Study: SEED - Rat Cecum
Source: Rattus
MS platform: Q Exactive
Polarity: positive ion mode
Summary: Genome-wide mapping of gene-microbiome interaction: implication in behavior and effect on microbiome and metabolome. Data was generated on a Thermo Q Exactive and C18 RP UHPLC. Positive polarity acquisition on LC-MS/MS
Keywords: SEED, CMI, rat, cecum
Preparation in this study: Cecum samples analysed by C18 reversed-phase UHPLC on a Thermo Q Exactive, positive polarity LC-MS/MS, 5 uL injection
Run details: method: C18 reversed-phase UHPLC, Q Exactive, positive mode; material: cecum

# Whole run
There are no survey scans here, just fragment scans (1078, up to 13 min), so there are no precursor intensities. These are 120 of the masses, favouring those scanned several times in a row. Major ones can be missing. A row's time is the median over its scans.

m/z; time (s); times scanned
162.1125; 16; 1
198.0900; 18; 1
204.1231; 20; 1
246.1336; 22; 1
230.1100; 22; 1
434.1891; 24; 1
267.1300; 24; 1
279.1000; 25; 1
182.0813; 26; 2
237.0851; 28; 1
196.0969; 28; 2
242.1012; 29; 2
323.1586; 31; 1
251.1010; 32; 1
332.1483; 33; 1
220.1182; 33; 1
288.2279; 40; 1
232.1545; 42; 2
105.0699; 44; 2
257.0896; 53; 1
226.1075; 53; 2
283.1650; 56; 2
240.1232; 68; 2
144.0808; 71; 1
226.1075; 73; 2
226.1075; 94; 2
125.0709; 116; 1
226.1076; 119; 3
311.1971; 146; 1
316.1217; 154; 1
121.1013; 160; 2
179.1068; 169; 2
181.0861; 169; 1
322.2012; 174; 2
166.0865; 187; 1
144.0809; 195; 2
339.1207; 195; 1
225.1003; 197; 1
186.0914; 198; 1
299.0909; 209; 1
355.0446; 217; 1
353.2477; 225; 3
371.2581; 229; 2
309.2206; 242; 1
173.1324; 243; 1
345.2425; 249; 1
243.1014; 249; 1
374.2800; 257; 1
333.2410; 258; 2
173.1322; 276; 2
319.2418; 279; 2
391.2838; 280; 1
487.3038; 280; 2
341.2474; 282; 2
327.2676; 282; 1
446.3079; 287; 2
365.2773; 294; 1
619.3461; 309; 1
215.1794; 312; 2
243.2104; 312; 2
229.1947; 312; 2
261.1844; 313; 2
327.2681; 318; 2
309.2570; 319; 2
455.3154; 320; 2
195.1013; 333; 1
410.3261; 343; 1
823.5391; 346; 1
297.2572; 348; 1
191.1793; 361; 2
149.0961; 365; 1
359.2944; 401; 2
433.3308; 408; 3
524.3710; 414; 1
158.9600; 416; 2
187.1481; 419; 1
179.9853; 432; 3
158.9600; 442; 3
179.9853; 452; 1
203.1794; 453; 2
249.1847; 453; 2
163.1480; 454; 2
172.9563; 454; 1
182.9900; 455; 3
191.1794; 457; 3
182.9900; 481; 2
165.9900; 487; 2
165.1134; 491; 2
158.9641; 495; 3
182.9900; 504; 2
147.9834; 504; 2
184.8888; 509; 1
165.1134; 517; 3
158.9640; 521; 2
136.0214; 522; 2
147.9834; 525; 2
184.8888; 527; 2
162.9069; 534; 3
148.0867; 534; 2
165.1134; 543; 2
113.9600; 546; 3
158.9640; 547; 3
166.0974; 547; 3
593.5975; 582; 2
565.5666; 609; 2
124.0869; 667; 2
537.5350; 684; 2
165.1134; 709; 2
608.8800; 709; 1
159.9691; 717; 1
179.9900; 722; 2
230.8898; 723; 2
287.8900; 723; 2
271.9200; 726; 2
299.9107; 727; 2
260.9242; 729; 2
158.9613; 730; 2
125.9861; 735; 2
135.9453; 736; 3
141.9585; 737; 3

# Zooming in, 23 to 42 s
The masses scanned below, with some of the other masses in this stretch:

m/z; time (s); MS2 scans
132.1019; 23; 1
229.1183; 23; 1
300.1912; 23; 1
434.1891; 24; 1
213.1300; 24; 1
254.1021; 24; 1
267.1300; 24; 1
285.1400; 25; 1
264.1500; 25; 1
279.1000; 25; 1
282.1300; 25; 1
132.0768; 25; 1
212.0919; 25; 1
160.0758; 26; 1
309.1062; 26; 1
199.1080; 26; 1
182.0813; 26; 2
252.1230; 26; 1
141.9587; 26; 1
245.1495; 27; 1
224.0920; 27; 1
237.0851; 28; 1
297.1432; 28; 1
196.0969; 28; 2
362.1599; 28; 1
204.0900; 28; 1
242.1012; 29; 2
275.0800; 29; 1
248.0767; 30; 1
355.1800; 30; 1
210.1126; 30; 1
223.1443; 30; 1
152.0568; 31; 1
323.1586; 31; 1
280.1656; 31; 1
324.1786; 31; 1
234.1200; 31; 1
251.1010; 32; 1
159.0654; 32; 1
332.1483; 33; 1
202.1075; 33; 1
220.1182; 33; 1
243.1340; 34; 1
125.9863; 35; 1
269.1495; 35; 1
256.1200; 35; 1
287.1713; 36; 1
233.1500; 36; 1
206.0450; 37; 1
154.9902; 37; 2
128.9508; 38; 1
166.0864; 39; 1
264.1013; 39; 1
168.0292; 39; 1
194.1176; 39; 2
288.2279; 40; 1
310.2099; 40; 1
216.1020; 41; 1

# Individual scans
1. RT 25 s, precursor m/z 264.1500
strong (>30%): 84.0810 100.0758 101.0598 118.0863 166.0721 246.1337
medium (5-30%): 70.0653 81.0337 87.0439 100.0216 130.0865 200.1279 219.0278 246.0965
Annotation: By mass alone: 84.0810 C5H10N+, 70.0653 C4H8N+. Possible markers: 84.0810 (lysine or pipecolate immonium), 70.0653 (proline immonium).

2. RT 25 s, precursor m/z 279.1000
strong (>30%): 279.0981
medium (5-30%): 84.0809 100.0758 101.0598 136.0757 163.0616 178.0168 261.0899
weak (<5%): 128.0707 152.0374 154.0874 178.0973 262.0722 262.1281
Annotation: Losses from the precursor: H2O to 261.0899. By mass alone: 136.0757 C8H10NO+, 128.0707 C6H10NO2+, 101.0598 C5H9O2+, 100.0758 C5H10NO+, 84.0809 C5H10N+. Possible markers: 136.0757 (tyrosine immonium), 84.0809 (lysine or pipecolate immonium). Candidate ion formulas, none certain: C10H19N2O5S+ 0.34; C12H16N4O2P+ 0.11.

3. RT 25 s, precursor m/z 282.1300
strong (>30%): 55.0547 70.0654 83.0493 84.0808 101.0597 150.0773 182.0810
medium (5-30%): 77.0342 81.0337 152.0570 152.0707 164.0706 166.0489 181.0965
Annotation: By mass alone: 150.0773 C6H8N5+, 101.0597 C5H9O2+, 84.0808 C5H10N+, 83.0493 C5H7O+, 81.0337 C5H5O+, 70.0654 C4H8N+, 55.0547 C4H7+. Possible markers: 84.0808 (lysine or pipecolate immonium), 70.0654 (proline immonium).

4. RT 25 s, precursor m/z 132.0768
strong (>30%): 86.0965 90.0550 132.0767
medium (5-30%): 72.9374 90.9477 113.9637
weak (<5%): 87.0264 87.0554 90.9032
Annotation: Likely Creatine, CN(CC(=O)O)C(=N)N (C4H9N3O2, [M+H]+). Class: Carboxylic acids and derivatives.
Peaks: 90.0550 C3H8NO2+ (CH2N2 lost) | 132.0767 C4H10N3O2+ precursor
Candidates for C4H9N3O2 [M+H]+, with the chance of each: Creatine, CN(CC(=O)O)C(=N)N, p=0.87 | something else, p=0.13

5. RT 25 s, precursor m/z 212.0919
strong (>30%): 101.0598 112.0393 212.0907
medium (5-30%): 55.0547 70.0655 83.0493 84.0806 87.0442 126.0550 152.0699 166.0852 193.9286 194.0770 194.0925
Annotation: Ion C10H14NO4+, likely [M+H]+ of C10H13NO4; structure open.
Peaks: 55.0547 C4H7+ | 70.0655 C4H8N+ | 83.0493 C5H7O+ | 84.0806 C5H10N+ | 87.0442 C4H7O2+ | 101.0598 C5H9O2+ | 112.0393 C5H6NO2+ | 126.0550 C6H8NO2+ (C4H6O2 lost) | 152.0699 C8H10NO2+ (C2H4O2 lost) | 212.0907 C10H14NO4+ precursor

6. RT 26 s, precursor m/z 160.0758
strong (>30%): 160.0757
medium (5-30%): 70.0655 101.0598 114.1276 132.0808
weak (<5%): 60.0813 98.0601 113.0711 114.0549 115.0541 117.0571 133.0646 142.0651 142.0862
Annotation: Ion C10H10NO+, likely [M+H]+ of C10H9NO; structure open.

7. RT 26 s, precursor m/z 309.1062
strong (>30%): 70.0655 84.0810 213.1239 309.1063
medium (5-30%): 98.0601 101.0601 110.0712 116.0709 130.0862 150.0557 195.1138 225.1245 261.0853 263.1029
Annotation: By mass alone: 130.0862 C6H12NO2+, 116.0709 C5H10NO2+, 110.0712 C5H8N3+, 101.0601 C5H9O2+, 98.0601 C5H8NO+, 84.0810 C5H10N+, 70.0655 C4H8N+. Possible markers: 84.0810 (lysine or pipecolate immonium), 70.0655 (proline immonium).

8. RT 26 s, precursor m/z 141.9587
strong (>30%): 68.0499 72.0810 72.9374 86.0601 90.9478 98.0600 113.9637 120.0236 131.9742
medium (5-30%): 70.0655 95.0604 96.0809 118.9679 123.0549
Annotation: Reads as iron adduct ion (FeC3H4NO2+). A better scan would help confirm this.

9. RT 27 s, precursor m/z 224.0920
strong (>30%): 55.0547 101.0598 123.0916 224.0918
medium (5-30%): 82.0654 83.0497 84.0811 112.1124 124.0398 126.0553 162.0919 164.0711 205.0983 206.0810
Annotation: Tentative composition C11H14NO4+.
Peaks: 55.0547 C4H7+ | 82.0654 C5H8N+ | 83.0497 C5H7O+ | 84.0811 C5H10N+ | 101.0598 C5H9O2+ | 124.0398 C6H6NO2+ | 126.0553 C6H8NO2+ (C5H6O2 lost) | 162.0919 C10H12NO+ (CH2O3 lost) | 164.0711 C9H10NO2+ (C2H4O2 lost) | 206.0810 C11H12NO3+ (H2O lost) | 224.0918 C11H14NO4+ precursor

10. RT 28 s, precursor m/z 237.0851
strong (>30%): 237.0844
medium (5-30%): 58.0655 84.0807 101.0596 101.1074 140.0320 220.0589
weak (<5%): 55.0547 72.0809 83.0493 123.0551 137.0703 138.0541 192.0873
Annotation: Tentative composition C9H14N2NaO4+. Class: Carboxylic acids and derivatives.
Peaks: 55.0547 C4H7+ | 58.0655 C3H8N+ | 72.0809 C4H10N+ | 83.0493 C5H7O+ | 84.0807 C5H10N+ | 101.0596 C5H9O2+ | 101.1074 C5H13N2+ | 123.0551 C6H7N2O+ | 137.0703 C7H9N2O+ | 138.0541 C7H8NO2+ (C2H6NNaO2 lost) | 140.0320 C4H7NNaO3+ (C5H7NO lost) | 220.0589 C9H11NNaO4+ (NH3 lost) | 237.0844 C9H14N2NaO4+ precursor

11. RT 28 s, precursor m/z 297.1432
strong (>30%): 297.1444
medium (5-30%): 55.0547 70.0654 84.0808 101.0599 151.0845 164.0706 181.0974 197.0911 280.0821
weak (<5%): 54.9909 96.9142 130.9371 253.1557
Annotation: Ion C14H21N2O5+, likely [M+H]+ of C14H20N2O5; structure open. Class: Carboxylic acids and derivatives. A better scan would help confirm this.
Peaks: 55.0547 C4H7+ | 70.0654 C4H8N+ | 84.0808 C5H10N+ | 101.0599 C5H9O2+ | 164.0706 C9H10NO2+ | 181.0974 C9H13N2O2+ | 197.0911 C9H13N2O3+ | 253.1557 C13H21N2O3+ (CO2 lost) | 297.1444 C14H21N2O5+ precursor
Candidates for C14H20N2O5 [M+H]+, with the chance of each: CC(=O)NC(CCCCn1cc(O)c(=O)cc1C)C(=O)O (in silico), p=0.05 | CC(=O)NC(CCCCn1ccc(=O)c(O)c1C)C(=O)O (in silico), p=0.04 | CC(=O)NC(CCCCNCC(=O)c1ccco1)C(=O)O (in silico), p=0.03 | something else, p=0.88

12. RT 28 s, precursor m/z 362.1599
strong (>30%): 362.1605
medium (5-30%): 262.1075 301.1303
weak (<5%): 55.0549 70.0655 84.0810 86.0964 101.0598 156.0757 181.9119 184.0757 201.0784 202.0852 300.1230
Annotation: Candidate ion formulas, none certain: C19H24NO6+ 0.88. If C19H24NO6+: fragment formulas: 300.1230 C17H18NO4+, 262.1075 C14H16NO4+, 184.0757 C12H10NO+, 101.0598 C5H9O2+, 55.0549 C4H7+.

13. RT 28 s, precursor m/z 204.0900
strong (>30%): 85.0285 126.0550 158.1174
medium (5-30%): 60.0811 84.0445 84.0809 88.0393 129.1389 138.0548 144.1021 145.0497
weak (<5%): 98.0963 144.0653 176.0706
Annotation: By mass alone: 138.0548 C7H8NO2+, 84.0809 C5H10N+, 84.0445 C4H6NO+, 60.0811 C3H10N+. Possible markers: 84.0445 (glutamate or glutamine fragment).

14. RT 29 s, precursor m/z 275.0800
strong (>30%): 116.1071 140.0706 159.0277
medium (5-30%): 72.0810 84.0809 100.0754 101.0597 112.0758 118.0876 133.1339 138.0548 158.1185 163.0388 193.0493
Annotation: By mass alone: 140.0706 C7H10NO2+, 138.0548 C7H8NO2+, 116.1071 C6H14NO+, 112.0758 C6H10NO+, 101.0597 C5H9O2+, 100.0754 C5H10NO+, 84.0809 C5H10N+, 72.0810 C4H10N+. Possible markers: 84.0809 (lysine or pipecolate immonium). Candidate ion formulas, none certain: C9H15N4O4S+ 0.24.

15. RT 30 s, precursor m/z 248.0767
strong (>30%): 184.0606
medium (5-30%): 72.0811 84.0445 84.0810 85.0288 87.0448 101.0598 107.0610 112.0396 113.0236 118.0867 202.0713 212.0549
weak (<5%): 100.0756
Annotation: Tentative composition C9H14NO7+.
Peaks: 72.0811 C4H10N+ | 84.0445 C4H6NO+ | 84.0810 C5H10N+ | 85.0288 C4H5O2+ | 87.0448 C4H7O2+ | 100.0756 C5H10NO+ | 101.0598 C5H9O2+ | 112.0396 C5H6NO2+ | 113.0236 C5H5O3+ | 118.0867 C5H12NO2+ | 184.0606 C8H10NO4+ (CH2O2 + H2O lost) | 202.0713 C8H12NO5+ (CH2O2 lost) | 212.0549 C9H10NO5+ (2 H2O lost)

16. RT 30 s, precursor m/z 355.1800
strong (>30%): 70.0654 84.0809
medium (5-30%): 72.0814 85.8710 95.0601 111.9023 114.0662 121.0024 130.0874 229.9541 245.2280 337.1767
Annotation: By mass alone: 114.0662 C4H8N3O+, 95.0601 C5H7N2+, 84.0809 C5H10N+, 72.0814 C4H10N+, 70.0654 C4H8N+. Possible markers: 84.0809 (lysine or pipecolate immonium), 70.0654 (proline immonium). Candidate ion formulas, none certain: C24H23N2O+ 0.42.

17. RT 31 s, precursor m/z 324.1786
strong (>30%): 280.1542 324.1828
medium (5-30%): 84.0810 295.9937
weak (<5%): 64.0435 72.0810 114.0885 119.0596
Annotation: By mass alone: 84.0810 C5H10N+, 72.0810 C4H10N+. Possible markers: 84.0810 (lysine or pipecolate immonium).

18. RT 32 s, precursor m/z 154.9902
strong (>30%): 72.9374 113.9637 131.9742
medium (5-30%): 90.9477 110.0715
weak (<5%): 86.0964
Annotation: Likely inorganic or metal-containing ion.

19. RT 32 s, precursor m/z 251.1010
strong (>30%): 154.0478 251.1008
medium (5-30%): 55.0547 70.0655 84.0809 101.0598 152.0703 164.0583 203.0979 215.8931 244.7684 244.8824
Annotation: Tentative composition C10H16N2NaO4+.
Peaks: 55.0547 C4H7+ | 70.0655 C4H8N+ | 84.0809 C5H10N+ | 101.0598 C5H9O2+ | 152.0703 C8H10NO2+ (C2H6NNaO2 lost) | 154.0478 C5H9NNaO3+ (C5H7NO lost) | 164.0583 C8H8N2O2+• | 251.1008 C10H16N2NaO4+ precursor

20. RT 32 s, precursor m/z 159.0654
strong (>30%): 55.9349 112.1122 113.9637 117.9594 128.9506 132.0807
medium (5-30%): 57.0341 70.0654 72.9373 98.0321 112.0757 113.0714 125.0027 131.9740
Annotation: Likely inorganic or metal-containing ion. A better scan would help confirm this.

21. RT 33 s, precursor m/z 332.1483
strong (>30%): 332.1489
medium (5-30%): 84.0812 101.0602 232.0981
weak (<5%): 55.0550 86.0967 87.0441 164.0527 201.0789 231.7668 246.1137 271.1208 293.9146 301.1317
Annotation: Tentative composition C18H22NO5+. A better scan would help confirm this.
Peaks: 55.0550 C4H7+ | 84.0812 C5H10N+ | 86.0967 C5H12N+ | 87.0441 C4H7O2+ | 101.0602 C5H9O2+ | 201.0789 C12H11NO2+• | 271.1208 C16H17NO3+• | 301.1317 C17H19NO4+• | 332.1489 C18H22NO5+ precursor
Candidates for C18H21NO5 [M+H]+, with the chance of each: Undulatine, COc1c2c(cc3c1OCO3)C13CCN(C2)C1CC(OC)C1OC13, p=0.24 | something else, p=0.76

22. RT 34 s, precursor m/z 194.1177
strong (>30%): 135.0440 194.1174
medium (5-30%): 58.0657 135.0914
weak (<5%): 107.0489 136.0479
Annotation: Tentatively (4-carboxyphenyl)methyl-trimethylazanium, C[N+](C)(C)Cc1ccc(C(=O)O)cc1 (C11H16NO2, [M]+).
Peaks: 58.0657 C3H8N+ | 107.0489 C7H7O+ (C4H9NO lost) | 135.0440 C8H7O2+ (C3H9N lost) | 194.1174 C11H16NO2+ precursor
Candidates for C11H16NO2 [M]+, with the chance of each: (4-carboxyphenyl)methyl-trimethylazanium, C[N+](C)(C)Cc1ccc(C(=O)O)cc1, p=0.56 | (3-carboxyphenyl)methyl-trimethylazanium, C[N+](C)(C)Cc1cccc(C(=O)O)c1, p=0.06 | something else, p=0.38

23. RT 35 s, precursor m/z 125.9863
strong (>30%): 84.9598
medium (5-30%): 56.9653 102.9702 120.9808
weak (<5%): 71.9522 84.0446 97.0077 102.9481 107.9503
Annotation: Reads as calcium adduct ion (CaC3H4NO2+).

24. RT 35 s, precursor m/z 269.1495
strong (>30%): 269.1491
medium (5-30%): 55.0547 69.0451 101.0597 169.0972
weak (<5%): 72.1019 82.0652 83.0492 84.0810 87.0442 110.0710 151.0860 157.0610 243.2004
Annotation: Tentative composition C13H21N2O4+. This ion alone may not settle the call.
Peaks: 55.0547 C4H7+ | 69.0451 C3H5N2+ | 82.0652 C5H8N+ | 83.0492 C5H7O+ | 84.0810 C5H10N+ | 87.0442 C4H7O2+ | 101.0597 C5H9O2+ | 151.0860 C8H11N2O+ | 157.0610 C6H9N2O3+ | 169.0972 C8H13N2O2+ | 269.1491 C13H21N2O4+ precursor

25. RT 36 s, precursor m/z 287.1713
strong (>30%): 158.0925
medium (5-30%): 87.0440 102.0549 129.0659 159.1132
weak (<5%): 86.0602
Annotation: Tentative composition C12H23N4O4+. This ion alone may not settle the call.
Peaks: 87.0440 C4H7O2+ | 102.0549 C4H8NO2+ | 129.0659 C5H9N2O2+ | 158.0925 C6H12N3O2+ | 159.1132 C7H15N2O2+

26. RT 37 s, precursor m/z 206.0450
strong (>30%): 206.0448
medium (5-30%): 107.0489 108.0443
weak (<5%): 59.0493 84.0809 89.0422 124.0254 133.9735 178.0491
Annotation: Tentative composition C10H8NO4+.
Peaks: 107.0489 C7H7O+ (C3HNO3 lost) | 108.0443 C6H6NO+ (C4H2O3 lost) | 178.0491 C9H8NO3+ (CO lost) | 206.0448 C10H8NO4+ precursor
Candidates for C10H7NO4 [M+H]+, with the chance of each: xanthurenic acid, O=C(O)c1cc(O)c2cccc(O)c2n1, p=0.41 | something else, p=0.59

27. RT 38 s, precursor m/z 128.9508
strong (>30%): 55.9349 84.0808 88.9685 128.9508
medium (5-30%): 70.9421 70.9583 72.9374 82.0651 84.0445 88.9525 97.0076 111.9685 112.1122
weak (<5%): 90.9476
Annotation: Likely inorganic or metal-containing ion.

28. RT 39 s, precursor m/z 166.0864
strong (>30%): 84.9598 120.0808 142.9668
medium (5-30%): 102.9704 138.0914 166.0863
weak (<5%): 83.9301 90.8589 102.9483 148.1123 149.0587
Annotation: Likely Phenylalanine, NC(Cc1ccccc1)C(=O)O (C9H11NO2, [M+H]+). Class: Carboxylic acids and derivatives.
Peaks: 120.0808 C8H10N+ phenylalanine immonium | 138.0914 C8H12NO+ (CO lost) | 149.0587 C9H9O2+ (NH3 lost) | 166.0863 C9H12NO2+ precursor
Candidates for C9H11NO2 [M+H]+, with the chance of each: Phenylalanine, NC(Cc1ccccc1)C(=O)O, p=0.85 | something else, p=0.15

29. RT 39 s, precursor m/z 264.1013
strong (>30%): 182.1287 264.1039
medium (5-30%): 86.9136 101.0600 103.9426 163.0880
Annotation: By mass alone: 101.0600 C5H9O2+. Candidate ion formulas, none certain: C9H18N3O4S+ 0.27.

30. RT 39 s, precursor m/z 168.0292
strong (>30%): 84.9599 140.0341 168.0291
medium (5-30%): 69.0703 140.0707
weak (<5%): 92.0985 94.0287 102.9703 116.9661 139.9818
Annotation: [M+H]+ of C7H5NO4; a weak lead is 2,6-Pyridinedicarboxylic acid, O=C(O)c1cccc(C(=O)O)n1 or something close to it. Class: Pyridines and derivatives.
Peaks: 140.0341 C6H6NO3+ (CO lost) | 168.0291 C7H6NO4+ precursor
Candidates for C7H5NO4 [M+H]+, with the chance of each: 2,6-Pyridinedicarboxylic acid, O=C(O)c1cccc(C(=O)O)n1, p=0.49 | Lutidinic acid, O=C(O)c1ccnc(C(=O)O)c1, p=0.06 | 6-formyl-4-oxo-1H-pyridine-2-carboxylic acid, O=Cc1cc(=O)cc(C(=O)O)[nH]1, p=0.03 | 6-formyl-5-hydroxypyridine-2-carboxylic acid, O=Cc1nc(C(=O)O)ccc1O, p=0.03 | something else, p=0.39

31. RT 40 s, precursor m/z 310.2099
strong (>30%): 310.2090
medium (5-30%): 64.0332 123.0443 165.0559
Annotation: Composition C14H29N3NaO3+; not identified further. This ion alone may not settle the call.

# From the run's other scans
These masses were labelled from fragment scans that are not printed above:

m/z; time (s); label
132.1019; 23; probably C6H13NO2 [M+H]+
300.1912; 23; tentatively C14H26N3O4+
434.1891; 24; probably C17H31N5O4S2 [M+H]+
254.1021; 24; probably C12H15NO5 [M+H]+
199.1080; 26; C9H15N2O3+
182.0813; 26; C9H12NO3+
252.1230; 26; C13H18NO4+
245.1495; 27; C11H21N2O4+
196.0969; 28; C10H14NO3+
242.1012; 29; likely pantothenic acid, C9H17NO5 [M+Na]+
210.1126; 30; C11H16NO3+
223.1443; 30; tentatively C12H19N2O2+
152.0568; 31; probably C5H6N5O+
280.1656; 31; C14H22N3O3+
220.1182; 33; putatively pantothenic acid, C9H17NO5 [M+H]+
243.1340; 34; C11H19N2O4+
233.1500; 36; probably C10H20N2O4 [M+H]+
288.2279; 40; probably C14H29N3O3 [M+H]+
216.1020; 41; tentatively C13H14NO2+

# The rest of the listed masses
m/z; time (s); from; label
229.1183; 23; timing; probably [M+NH4]+ of the molecule that gives 212.0919 (C10H13NO4)
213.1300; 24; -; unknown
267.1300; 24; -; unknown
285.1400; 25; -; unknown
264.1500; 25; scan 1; unknown
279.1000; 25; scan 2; unknown
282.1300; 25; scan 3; unknown
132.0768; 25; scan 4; likely Creatine, C4H9N3O2 [M+H]+
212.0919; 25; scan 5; probably C10H13NO4 [M+H]+
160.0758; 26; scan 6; probably C10H9NO [M+H]+
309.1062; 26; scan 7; unknown
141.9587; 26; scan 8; probably an iron adduct ion
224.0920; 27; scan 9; tentatively C11H14NO4+
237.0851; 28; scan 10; tentatively C9H14N2NaO4+
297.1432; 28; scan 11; probably C14H20N2O5 [M+H]+
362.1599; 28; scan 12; unknown
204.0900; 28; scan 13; unknown
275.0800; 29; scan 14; unknown
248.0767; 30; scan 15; tentatively C9H14NO7+
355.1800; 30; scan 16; unknown
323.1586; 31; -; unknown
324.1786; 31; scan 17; unknown
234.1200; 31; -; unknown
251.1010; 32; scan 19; tentatively C10H16N2NaO4+
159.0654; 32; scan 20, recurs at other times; probably an inorganic or metal-containing ion (perhaps background, or a peak's tail)
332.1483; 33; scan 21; tentatively C18H22NO5+
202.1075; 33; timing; probably [M+H-H2O]+ of the molecule that gives 220.1182 (putatively pantothenic acid)
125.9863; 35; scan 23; probably a calcium adduct ion
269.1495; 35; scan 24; tentatively C13H21N2O4+
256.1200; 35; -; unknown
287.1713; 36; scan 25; tentatively C12H23N4O4+
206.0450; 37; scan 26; tentatively C10H8NO4+
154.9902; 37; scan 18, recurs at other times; probably an inorganic or metal-containing ion (perhaps background, or a peak's tail)
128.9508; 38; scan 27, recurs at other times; probably an inorganic or metal-containing ion (perhaps background, or a peak's tail)
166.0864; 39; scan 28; likely Phenylalanine, C9H11NO2 [M+H]+
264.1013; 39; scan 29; unknown
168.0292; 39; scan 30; tentatively 2,6-Pyridinedicarboxylic acid or an isomer, C7H5NO4 [M+H]+
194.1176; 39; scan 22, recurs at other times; tentatively (4-carboxyphenyl)methyl-trimethylazanium, C11H16NO2 [M]+, usually a lab contaminant (perhaps background, or a peak's tail)
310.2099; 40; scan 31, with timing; probably [M+Na]+ of the molecule that gives 288.2279 (C14H29N3O3)

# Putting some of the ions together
- At 25 s, 2 masses probably come from one molecule, C10H13NO4: 212.0919 [M+H]+ and 229.1183 [M+NH4]+.
- At 33 s, 2 masses probably come from one molecule, putatively pantothenic acid (C9H17NO5): 220.1182 [M+H]+ and 202.1075 [M+H-H2O]+.
- At 40 s, 2 masses probably come from one molecule, C14H29N3O3: 288.2279 [M+H]+ and 310.2099 [M+Na]+.